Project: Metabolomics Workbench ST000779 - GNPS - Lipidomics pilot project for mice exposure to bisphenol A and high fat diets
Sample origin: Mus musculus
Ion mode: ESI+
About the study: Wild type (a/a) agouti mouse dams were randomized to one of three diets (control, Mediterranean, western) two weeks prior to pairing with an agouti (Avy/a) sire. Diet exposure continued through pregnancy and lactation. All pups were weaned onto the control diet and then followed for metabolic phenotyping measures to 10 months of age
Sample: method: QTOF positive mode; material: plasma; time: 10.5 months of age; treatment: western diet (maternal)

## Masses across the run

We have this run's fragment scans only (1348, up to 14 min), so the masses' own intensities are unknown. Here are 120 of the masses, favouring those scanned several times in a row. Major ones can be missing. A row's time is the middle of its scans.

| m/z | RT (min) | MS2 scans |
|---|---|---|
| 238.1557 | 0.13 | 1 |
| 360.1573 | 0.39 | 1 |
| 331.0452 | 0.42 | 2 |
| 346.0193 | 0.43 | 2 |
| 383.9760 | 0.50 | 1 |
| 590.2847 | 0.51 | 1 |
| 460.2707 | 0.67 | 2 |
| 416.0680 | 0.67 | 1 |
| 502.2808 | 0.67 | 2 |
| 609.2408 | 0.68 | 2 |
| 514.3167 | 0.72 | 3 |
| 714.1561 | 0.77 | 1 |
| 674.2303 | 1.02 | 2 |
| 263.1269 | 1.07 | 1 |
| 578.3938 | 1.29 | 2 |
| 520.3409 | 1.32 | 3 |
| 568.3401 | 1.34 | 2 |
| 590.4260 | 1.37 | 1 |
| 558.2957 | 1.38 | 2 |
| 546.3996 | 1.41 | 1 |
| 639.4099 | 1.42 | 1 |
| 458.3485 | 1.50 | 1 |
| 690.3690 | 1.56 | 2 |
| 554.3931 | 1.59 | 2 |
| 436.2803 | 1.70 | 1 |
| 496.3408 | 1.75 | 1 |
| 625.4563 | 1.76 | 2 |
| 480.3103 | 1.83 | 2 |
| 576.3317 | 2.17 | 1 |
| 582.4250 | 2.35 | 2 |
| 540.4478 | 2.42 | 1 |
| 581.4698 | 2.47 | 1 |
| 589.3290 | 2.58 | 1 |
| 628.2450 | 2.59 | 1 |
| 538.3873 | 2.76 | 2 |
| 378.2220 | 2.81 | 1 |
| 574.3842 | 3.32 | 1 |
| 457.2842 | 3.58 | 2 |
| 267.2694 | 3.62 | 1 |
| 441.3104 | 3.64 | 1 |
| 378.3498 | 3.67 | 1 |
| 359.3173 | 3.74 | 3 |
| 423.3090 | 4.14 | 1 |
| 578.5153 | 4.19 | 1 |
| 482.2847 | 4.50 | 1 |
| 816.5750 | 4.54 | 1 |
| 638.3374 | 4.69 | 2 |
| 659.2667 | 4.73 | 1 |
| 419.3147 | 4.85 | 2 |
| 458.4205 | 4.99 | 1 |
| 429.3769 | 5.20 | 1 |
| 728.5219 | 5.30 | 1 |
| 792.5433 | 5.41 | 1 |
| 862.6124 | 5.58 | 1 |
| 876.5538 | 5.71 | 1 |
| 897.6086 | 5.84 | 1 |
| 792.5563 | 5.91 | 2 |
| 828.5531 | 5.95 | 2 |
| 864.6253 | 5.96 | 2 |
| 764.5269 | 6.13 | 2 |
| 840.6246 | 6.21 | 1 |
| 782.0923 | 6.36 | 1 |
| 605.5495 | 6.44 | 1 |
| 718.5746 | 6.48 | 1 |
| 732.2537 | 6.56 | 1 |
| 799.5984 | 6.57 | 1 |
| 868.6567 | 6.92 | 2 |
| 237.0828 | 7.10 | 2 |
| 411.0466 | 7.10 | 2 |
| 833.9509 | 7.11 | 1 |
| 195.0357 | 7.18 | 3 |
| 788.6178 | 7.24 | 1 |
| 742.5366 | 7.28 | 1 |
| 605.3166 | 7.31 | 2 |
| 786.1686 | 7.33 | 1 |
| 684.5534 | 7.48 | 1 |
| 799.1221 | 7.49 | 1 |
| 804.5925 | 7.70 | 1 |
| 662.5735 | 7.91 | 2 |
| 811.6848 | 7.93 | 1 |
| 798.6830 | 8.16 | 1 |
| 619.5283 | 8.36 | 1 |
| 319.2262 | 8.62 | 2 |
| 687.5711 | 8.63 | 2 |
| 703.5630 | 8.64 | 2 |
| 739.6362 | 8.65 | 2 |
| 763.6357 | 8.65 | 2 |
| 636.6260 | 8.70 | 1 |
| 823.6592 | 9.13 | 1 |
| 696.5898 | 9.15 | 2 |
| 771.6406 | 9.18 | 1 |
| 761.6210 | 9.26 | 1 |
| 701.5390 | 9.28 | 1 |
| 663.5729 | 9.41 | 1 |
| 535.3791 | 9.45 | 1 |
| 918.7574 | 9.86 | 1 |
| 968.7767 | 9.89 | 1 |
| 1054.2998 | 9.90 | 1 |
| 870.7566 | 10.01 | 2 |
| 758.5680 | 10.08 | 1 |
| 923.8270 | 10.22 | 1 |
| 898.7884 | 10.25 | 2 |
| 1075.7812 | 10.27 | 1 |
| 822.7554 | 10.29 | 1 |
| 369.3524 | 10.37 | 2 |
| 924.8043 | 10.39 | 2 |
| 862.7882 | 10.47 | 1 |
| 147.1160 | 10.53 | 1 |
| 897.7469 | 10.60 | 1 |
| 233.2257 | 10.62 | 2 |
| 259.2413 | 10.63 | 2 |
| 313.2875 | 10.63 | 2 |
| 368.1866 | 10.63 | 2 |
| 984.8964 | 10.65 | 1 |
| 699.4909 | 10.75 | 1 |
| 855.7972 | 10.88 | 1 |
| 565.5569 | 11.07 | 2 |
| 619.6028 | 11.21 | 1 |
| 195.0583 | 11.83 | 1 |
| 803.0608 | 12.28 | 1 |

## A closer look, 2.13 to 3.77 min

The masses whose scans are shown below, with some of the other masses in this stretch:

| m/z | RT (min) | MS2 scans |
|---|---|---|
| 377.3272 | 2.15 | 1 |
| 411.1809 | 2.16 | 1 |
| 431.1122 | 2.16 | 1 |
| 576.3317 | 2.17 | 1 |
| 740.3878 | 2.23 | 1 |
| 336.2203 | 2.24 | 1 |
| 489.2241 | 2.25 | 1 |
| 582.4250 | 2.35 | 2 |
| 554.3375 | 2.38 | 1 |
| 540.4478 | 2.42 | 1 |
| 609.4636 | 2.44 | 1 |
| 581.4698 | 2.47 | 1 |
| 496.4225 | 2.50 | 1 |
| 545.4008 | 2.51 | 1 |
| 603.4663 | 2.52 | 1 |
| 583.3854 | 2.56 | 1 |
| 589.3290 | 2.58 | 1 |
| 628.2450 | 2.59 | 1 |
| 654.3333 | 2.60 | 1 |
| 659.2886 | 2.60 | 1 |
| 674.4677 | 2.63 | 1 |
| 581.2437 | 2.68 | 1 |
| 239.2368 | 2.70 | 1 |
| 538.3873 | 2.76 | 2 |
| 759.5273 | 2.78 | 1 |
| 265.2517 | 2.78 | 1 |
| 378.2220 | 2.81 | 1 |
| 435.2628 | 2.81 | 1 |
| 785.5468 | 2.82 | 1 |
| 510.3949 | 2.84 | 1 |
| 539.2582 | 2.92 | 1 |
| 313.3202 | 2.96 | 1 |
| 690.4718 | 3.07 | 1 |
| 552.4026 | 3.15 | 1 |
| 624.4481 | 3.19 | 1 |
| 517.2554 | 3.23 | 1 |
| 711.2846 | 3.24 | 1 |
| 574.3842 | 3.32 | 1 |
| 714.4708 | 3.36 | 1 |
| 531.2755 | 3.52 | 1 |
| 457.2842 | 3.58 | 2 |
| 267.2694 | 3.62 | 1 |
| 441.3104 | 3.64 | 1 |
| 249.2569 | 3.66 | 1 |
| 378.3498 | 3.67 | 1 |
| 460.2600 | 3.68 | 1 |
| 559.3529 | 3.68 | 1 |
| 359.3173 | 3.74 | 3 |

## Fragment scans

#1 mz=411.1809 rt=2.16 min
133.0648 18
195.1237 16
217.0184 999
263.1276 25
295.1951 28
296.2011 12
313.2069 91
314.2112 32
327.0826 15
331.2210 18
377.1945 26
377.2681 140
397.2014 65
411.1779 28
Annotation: Tentative formulas, best first: C20H28KN4O3+ 0.70. If right, neutral C20H28N4O3, [M+K]+. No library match.

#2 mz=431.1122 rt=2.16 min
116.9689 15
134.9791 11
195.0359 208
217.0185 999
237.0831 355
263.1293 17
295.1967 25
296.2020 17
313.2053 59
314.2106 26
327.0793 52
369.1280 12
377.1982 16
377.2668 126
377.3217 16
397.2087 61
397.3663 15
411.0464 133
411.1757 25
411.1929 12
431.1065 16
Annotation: Tentative formulas, best first: C17H23N2O9S+ 0.11. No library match.

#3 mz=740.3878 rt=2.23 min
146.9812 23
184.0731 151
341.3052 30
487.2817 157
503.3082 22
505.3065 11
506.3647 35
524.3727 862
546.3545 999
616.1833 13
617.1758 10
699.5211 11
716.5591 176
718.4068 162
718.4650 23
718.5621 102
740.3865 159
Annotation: Tentative formulas, best first: C37H58NO14+ 0.21. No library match.

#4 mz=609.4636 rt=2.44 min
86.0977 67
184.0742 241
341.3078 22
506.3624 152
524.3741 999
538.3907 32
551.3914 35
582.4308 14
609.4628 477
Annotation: Fragments with one fitting formula: 86.0977 C5H12N+. Tentative formulas, best first: C38H61N2O4+ 0.29. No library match.

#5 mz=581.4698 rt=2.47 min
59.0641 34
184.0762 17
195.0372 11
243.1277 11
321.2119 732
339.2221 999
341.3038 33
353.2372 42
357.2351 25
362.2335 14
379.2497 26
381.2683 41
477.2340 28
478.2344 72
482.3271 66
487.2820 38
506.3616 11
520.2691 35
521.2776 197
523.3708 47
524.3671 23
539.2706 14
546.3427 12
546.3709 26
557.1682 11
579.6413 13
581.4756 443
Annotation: Tentative formulas, best first: C37H61N2O3+ 0.21. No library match.

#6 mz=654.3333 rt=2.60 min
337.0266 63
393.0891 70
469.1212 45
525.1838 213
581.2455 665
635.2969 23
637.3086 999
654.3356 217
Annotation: Tentatively CC(C)(C)c1ccc(OP2(=O)OCC3(CO2)COP(=O)(Oc2ccc(C(C)(C)C)cc2C(C)(C)C)OC3)c(C(C)(C)C)c1 (C33H50O8P2, [M+NH4]+). Estimated probability 0.63.
Ranked candidates for C33H50O8P2 [M+NH4]+:
- CC(C)(C)c1ccc(OP2(=O)OCC3(CO2)COP(=O)(Oc2ccc(C(C)(C)C)cc2C(C)(C)C)OC3)c(C(C)(C)C)c1 63%
- something else 37%
Assigned peaks:
- 654.3356 precursor
- 637.3086 C33H51O8P2+ loss of NH3
- 581.2455 C29H43O8P2+ loss of C4H11N
- 525.1838 C25H35O8P2+
- 469.1212 C21H27O8P2+
- 393.0891 C15H23O8P2+

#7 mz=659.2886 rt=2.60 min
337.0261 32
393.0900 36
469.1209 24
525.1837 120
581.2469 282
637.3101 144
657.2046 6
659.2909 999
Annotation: Appears at about the same time as scan 6, and the two masses fit one molecule, C33H50O8P2, as [M+NH4]+ there and [M+Na]+ here. So this ion is probably C33H50NaO8P2+.
Ranked candidates for C33H50O8P2 [M+Na]+:
- CC(C)(C)c1ccc(OP2(=O)OCC3(CO2)COP(=O)(Oc2ccc(C(C)(C)C)cc2C(C)(C)C)OC3)c(C(C)(C)C)c1 48%
- something else 52%
Assigned peaks:
- 659.2909 precursor
- 581.2469 C29H43O8P2+ loss of C4H7Na
- 525.1837 C25H35O8P2+
- 469.1209 C21H27O8P2+

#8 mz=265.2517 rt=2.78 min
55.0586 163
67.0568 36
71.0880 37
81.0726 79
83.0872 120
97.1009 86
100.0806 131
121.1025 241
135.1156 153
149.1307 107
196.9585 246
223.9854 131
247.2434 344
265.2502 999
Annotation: Fragments with one fitting formula: 97.1009 C7H13+. No formula scored well. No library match.

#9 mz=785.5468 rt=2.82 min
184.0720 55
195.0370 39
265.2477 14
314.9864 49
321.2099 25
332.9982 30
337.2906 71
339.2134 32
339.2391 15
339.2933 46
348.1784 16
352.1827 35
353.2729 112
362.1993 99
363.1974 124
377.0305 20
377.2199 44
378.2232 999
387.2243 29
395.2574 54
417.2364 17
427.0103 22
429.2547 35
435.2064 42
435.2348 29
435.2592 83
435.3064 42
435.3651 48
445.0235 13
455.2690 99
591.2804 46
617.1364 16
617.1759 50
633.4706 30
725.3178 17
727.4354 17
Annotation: Best ion formula, uncertain: C42H78N2O9P+. Estimated probability 0.56.
Assigned peaks:
- 455.2690 C23H40N2O5P+
- 363.1974 C24H27O3+
- 362.1993 C20H28NO5+
- 337.2906 C25H37+

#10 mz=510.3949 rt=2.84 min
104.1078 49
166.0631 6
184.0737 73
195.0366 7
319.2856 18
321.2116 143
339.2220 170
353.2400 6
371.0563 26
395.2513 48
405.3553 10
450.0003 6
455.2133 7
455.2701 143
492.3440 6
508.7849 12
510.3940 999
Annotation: Best ion formula, uncertain: C26H57NO6P+. This scan alone may not settle the call.

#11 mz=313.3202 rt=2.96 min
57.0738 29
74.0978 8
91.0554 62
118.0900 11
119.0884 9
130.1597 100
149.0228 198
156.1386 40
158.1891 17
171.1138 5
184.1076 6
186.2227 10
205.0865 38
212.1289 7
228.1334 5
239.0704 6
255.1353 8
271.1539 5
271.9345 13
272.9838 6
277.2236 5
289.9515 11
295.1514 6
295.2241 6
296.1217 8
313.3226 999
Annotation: Best ion formula, uncertain: C19H41N2O+.

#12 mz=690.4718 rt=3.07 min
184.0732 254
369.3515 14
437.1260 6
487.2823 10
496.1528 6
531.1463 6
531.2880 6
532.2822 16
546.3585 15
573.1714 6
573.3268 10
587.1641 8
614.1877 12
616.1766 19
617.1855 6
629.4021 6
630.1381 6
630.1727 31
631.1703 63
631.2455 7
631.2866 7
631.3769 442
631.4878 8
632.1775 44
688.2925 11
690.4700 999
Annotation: Best ion formula, uncertain: C36H69NO9P+.

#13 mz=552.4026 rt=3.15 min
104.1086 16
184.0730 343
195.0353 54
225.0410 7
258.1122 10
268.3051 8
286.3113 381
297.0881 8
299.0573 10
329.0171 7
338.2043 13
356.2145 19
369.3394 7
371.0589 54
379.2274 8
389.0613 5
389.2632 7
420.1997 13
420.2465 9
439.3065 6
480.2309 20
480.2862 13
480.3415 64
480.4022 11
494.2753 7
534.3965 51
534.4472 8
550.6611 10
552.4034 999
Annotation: Level 3: LPC 20:0 | C28H58NO7P | [M+H]+. The spectrum gives chain length, not branching or attachment site.
Assigned peaks:
- 552.4034 precursor
- 534.3965 C28H57NO6P+ loss of H2O
- 480.3415 C28H49O4P+•
- 286.3113 C18H40NO+

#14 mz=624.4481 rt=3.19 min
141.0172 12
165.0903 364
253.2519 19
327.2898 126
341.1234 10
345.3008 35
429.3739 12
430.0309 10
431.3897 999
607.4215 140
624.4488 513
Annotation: Ion C35H62NO8+, likely [M+NH4]+ of C35H58O8; structure open. Estimated probability 1.00. Class: Prenol lipids.
Ranked candidates for C35H58O8 [M+NH4]+:
- Cc1c(C)c2c(c(C)c1OC1OC(C(=O)O)C(O)C(O)C1O)CCC(C)(CCCC(C)CCCC(C)CCCC(C)C)O2 (in silico) 23%
- something else 77%
Assigned peaks:
- 624.4488 precursor
- 607.4215 C35H59O8+ loss of NH3
- 431.3897 C29H51O2+
- 327.2898 C20H39O3+

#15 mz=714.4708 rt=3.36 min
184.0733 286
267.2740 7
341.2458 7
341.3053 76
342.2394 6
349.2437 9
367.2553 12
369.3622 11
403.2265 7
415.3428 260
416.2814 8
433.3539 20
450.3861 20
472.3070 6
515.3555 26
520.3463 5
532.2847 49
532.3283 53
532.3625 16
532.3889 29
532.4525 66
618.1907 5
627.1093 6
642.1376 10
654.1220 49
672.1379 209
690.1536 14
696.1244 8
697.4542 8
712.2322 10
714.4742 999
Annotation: A weak lead: PS O-32:4, C38H68NO9P, [M+H]+. Estimated probability 0.61.
Assigned peaks:
- 714.4742 precursor
- 532.2847 C26H45O9P+•
- 433.3539 C24H49O6+
- 415.3428 C24H47O5+
- 341.3053 C21H41O3+
- 184.0733 C5H15NO4P+

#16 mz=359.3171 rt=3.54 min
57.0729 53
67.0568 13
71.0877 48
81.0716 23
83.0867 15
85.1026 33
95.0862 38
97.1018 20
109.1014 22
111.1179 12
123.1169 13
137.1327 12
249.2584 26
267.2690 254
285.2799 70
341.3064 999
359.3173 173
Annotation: Level 3: C21H42O4 | [M+H]+ | MG 18:0 or isomer. Belongs to monoacylglycerol.
Assigned peaks:
- 359.3173 precursor
- 341.3064 C21H41O3+ loss of H2O
- 285.2799 C18H37O2+ loss of C3H6O2
- 267.2690 C18H35O+ loss of C3H8O3
- 249.2584 C18H33+
- 137.1327 C10H17+
- 123.1169 C9H15+
- 111.1179 C8H15+
- 109.1014 C8H13+
- 97.1018 C7H13+
- 95.0862 C7H11+
- 83.0867 C6H11+

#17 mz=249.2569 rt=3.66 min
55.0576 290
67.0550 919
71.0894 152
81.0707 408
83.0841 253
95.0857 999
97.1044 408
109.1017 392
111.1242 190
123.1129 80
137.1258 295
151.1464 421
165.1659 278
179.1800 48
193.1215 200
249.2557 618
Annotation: Fragments with one fitting formula: 109.1017 C8H13+, 95.0857 C7H11+, 81.0707 C6H9+, 67.0550 C5H7+. No formula scored well. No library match.

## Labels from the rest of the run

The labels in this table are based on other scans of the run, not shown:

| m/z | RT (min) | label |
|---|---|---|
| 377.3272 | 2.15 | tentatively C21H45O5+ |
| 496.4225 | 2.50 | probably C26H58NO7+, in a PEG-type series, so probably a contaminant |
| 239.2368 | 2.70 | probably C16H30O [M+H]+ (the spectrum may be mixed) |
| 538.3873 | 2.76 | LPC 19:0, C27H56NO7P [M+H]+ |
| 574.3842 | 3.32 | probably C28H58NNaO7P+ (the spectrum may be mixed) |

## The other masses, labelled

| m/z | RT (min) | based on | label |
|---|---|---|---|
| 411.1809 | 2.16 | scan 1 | no label |
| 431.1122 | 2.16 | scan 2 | no label |
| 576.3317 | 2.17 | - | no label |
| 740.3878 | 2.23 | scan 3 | no label |
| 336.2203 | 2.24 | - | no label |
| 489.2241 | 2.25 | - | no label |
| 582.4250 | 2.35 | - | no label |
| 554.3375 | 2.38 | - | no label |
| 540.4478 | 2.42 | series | likely an ethoxylated polymer, in a series 44.026 Da apart in neutral mass |
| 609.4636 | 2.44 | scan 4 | no label |
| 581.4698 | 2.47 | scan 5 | no label |
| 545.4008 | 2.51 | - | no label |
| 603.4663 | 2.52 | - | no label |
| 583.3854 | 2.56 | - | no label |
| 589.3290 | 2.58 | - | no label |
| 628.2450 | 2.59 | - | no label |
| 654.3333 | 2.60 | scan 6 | tentatively CC(C)(C)c1ccc(OP2(=O)OCC3(CO2)COP(=O)(Oc2ccc(C(C)(C)C)cc2C(C)(C)C)OC3)c(C(C)(C)C)c1, C33H50O8P2 [M+NH4]+, usually a lab contaminant |
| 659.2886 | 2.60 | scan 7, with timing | probably [M+Na]+ of the molecule that gives 654.3333 (C33H50O8P2), usually a lab contaminant |
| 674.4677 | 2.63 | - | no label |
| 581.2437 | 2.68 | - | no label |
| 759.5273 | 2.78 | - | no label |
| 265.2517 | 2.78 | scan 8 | no label |
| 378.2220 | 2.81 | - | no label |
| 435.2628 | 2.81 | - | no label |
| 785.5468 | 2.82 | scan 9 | tentatively C42H78N2O9P+ |
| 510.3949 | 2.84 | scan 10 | tentatively C26H57NO6P+ |
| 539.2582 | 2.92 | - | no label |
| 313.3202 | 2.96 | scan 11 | tentatively C19H41N2O+ |
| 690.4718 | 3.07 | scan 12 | tentatively C36H69NO9P+ |
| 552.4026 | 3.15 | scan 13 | LPC 20:0, C28H58NO7P [M+H]+ |
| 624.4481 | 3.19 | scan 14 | probably C35H58O8 [M+NH4]+ |
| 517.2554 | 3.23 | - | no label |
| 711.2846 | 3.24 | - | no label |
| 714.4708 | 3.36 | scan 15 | tentatively PS O-32:4, C38H68NO9P [M+H]+ |
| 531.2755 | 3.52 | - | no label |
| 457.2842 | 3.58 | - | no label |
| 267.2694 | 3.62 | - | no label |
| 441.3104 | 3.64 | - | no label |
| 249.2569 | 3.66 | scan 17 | no label |
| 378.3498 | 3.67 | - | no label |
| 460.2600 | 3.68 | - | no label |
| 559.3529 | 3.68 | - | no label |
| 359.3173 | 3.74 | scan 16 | tentatively MG 18:0 or an isomer, C21H42O4 [M+H]+ |

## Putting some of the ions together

- At 2.60 min, 2 masses probably come from one molecule, tentatively CC(C)(C)c1ccc(OP2(=O)OCC3(CO2)COP(=O)(Oc2ccc(C(C)(C)C)cc2C(C)(C)C)OC3)c(C(C)(C)C)c1 (C33H50O8P2), usually a lab contaminant: 654.3333 [M+NH4]+ and 659.2886 [M+Na]+.